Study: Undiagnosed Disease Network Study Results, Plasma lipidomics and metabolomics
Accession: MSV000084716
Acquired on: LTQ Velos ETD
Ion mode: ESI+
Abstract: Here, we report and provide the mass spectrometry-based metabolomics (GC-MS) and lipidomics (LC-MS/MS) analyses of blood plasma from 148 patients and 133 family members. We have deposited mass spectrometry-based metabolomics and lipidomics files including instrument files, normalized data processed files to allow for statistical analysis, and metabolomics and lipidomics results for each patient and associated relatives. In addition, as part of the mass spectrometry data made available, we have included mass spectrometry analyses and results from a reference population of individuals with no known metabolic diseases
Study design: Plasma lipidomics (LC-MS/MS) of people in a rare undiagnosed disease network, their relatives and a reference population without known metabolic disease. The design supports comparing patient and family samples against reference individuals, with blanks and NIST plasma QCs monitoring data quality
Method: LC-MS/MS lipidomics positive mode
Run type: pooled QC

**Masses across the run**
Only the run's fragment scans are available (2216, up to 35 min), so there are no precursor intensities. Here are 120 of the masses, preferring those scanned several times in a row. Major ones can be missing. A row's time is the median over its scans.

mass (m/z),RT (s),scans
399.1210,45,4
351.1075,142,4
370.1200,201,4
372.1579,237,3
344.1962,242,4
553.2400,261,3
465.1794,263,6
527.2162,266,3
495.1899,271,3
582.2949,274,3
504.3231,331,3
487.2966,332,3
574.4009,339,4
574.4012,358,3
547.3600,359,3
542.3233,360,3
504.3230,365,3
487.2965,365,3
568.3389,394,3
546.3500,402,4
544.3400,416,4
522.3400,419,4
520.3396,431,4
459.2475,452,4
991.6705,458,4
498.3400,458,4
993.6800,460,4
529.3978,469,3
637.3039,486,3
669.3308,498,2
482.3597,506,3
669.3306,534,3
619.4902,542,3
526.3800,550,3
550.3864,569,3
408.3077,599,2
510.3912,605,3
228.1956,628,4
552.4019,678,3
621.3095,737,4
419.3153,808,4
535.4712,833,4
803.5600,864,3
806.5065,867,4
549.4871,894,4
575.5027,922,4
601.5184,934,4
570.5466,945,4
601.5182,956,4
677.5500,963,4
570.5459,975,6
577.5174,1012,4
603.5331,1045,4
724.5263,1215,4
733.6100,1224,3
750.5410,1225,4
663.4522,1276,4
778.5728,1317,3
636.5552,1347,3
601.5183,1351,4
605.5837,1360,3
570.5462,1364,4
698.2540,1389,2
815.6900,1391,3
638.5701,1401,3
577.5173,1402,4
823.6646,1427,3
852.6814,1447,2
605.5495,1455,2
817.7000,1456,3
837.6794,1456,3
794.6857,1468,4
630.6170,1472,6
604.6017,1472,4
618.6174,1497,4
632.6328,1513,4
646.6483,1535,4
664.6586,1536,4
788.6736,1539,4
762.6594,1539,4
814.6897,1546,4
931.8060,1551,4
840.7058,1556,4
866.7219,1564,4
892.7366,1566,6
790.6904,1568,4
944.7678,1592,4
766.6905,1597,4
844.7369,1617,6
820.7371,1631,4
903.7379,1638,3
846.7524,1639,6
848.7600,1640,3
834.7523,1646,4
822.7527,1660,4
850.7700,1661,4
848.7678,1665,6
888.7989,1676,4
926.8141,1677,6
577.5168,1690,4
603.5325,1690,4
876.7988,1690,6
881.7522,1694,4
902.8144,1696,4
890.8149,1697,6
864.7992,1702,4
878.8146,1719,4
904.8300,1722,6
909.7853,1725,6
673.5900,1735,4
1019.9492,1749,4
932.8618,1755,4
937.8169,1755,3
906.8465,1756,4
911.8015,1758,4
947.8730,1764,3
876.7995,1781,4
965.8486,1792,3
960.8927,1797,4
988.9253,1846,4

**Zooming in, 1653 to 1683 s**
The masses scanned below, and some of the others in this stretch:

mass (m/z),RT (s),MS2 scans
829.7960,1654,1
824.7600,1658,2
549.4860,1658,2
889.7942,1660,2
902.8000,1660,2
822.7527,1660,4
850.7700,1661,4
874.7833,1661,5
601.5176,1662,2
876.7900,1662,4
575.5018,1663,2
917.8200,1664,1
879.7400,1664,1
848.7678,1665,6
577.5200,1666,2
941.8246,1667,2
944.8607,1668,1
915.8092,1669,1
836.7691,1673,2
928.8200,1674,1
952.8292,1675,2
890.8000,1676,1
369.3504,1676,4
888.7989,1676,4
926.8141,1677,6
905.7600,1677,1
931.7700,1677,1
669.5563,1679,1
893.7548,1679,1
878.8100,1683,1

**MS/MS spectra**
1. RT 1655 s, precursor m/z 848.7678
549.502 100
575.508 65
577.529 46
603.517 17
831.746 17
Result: Composition C53H102NO6+; not identified further.

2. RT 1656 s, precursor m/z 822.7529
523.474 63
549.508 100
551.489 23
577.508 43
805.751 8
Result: Composition C51H100NO6+; not identified further.

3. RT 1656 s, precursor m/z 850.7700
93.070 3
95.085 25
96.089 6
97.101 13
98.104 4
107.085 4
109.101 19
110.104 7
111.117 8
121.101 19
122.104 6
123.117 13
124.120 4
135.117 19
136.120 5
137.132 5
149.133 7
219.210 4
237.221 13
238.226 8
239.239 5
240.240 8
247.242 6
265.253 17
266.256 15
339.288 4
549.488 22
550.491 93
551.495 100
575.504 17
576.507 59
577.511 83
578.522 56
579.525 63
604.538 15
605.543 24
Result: Small ions: 149.133 C11H17+, 135.117 C10H15+, 123.117 C9H15+, 121.101 C9H13+, 111.117 C8H15+, 109.101 C8H13+, 97.101 C7H13+, 95.085 C7H11+. No confident formula. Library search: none.

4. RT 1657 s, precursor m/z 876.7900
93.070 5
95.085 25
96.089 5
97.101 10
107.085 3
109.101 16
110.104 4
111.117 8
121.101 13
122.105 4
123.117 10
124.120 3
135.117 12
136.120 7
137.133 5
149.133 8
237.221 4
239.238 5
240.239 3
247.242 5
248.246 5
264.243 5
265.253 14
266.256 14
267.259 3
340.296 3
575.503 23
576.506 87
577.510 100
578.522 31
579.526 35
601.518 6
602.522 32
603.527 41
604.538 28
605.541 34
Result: Best ion formula, uncertain: C55H104NO6+. What was isolated is the M+2 isotope of that ion.

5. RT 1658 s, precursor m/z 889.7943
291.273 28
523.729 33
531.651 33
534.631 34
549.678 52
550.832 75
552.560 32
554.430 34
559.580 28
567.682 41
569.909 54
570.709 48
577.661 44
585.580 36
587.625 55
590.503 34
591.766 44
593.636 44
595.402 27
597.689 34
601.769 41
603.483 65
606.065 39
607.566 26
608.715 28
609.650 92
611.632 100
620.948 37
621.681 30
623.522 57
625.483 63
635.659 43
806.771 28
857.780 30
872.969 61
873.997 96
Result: Best ion formula, uncertain: C55H105N2O6+. Another ion of the same compound would help confirm this.

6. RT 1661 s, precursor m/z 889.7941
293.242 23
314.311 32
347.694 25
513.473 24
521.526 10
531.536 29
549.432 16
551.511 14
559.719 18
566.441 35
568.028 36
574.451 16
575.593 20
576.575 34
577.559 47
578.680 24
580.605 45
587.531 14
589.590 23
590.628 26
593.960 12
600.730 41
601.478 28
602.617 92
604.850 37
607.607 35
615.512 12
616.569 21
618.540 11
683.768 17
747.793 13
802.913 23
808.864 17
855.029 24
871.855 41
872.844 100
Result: Best ion formula, uncertain: C55H105N2O6+. Another ion of the same compound would help confirm this.

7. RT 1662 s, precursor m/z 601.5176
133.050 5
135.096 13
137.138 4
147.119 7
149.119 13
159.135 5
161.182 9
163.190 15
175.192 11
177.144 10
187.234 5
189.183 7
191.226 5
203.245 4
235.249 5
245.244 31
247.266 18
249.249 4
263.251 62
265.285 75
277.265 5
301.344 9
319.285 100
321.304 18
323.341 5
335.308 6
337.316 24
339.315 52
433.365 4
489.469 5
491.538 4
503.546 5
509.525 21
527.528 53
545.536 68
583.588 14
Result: Best ion formula, uncertain: C39H69O4+. This scan alone may not settle the call. Much of the strong signal is not assigned to this ion.

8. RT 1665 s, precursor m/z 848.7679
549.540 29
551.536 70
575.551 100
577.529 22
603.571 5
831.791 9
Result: Composition C53H102NO6+; not identified further. This scan alone may not settle the call.

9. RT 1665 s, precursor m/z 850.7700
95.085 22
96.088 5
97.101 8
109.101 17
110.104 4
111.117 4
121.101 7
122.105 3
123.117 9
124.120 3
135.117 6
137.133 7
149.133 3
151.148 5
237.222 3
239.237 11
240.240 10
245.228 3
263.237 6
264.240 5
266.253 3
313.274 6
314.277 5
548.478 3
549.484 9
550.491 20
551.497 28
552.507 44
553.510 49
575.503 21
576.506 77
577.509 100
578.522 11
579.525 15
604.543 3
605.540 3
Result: Small ions: 137.133 C10H17+, 135.117 C10H15+, 123.117 C9H15+, 121.101 C9H13+, 109.101 C8H13+, 97.101 C7H13+, 95.085 C7H11+. No confident formula. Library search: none.

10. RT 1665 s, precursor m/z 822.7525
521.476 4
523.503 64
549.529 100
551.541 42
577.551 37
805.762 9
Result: Composition C51H100NO6+; not identified further. This scan alone may not settle the call.

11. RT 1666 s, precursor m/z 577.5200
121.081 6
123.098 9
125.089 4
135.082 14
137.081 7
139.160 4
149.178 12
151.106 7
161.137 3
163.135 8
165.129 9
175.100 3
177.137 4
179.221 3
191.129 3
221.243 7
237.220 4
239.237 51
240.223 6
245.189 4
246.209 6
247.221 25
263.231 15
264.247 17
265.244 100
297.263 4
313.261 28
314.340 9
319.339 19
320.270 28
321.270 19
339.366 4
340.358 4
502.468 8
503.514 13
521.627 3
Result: Composition C37H69O4+; not identified further. This scan alone may not settle the call.

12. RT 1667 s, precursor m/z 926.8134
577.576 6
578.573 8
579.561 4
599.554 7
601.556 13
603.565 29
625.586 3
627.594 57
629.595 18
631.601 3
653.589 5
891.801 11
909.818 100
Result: Best ion formula, uncertain: C59H108NO6+. (p = 0.77). Likely class: Glycerolipids.
Peak assignments: 601.556: C40H73O3+ | 627.594: C39H79O5+ | 653.589: C44H77O3+ | 891.801: C59H105NO4+• | 909.818: C59H107NO5+•

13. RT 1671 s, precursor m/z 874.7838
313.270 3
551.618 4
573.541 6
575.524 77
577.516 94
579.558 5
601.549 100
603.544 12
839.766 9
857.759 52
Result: Composition C55H104NO6+; not identified further. (p = 1.00). Likely class: Glycerolipids.
Peak assignments: 575.524: C34H71O6+ | 577.516: C37H69O4+ | 857.759: C55H101O6+

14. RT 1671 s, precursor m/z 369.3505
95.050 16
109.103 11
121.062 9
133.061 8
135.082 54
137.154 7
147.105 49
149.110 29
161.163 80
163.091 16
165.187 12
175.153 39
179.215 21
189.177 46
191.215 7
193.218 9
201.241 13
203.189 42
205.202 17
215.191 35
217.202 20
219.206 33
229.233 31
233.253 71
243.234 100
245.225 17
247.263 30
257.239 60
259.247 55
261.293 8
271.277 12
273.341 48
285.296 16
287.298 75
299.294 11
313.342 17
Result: Best ion formula, uncertain: C27H45+. This scan alone may not settle the call. Much of the strong signal is not assigned to this ion.

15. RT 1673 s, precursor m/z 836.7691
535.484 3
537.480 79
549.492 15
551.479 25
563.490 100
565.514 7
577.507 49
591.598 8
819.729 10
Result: Composition C52H102NO6+; not identified further. (p = 0.98). Likely class: Glycerolipids.
Peak assignments: 563.490: C35H65NO4+• | 577.507: C36H67NO4+•

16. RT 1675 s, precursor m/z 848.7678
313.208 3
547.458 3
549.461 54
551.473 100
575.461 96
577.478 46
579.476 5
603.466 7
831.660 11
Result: Best ion formula, uncertain: C53H102NO6+. Much of the strong signal is not assigned to this ion.

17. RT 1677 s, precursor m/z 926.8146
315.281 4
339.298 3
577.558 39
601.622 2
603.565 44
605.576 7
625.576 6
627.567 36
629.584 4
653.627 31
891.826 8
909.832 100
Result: Composition C59H108NO6+; not identified further. This scan alone may not settle the call.

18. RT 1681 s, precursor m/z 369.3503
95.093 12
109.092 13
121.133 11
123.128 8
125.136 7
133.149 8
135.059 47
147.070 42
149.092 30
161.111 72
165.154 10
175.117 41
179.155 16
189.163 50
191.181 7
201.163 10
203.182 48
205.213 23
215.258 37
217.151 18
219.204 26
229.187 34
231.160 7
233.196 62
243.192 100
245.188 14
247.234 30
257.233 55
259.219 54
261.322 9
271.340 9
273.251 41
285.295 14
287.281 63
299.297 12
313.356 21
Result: Best ion formula, uncertain: C27H45+. This scan alone may not settle the call. Much of the strong signal is not assigned to this ion.

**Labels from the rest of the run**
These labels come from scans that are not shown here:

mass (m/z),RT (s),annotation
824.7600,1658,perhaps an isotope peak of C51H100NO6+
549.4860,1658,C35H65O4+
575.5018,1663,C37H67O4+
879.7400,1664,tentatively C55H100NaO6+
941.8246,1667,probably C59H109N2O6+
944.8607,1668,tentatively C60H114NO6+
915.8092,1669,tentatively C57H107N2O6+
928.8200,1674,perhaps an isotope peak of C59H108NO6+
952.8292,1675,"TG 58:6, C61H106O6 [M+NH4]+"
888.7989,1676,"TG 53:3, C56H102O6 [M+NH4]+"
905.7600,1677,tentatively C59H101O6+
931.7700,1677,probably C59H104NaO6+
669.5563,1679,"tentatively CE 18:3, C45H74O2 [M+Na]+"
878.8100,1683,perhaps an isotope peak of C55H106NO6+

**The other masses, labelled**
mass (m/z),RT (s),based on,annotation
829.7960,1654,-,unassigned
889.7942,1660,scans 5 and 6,tentatively C55H105N2O6+
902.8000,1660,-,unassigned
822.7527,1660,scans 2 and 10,probably C51H100NO6+
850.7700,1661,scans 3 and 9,unassigned
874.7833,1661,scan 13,C55H104NO6+
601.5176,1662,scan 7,tentatively C39H69O4+ (the spectrum may be mixed)
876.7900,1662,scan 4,perhaps an isotope peak of C55H104NO6+
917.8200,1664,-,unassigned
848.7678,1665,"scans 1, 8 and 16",probably C53H102NO6+
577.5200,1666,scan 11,probably C37H69O4+
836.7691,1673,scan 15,C52H102NO6+
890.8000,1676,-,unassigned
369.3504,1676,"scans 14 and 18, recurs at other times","tentatively C27H45+ (the spectrum may be mixed) (perhaps background, or a peak's tail)"
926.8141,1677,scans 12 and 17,tentatively C59H108NO6+
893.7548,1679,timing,probably [M+Na]+ of the molecule that gives 888.7989 (TG 53:3)

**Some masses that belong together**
- At 1676 s, 2 masses probably come from one molecule, TG 53:3 (C56H102O6): 888.7989 [M+NH4]+ and 893.7548 [M+Na]+.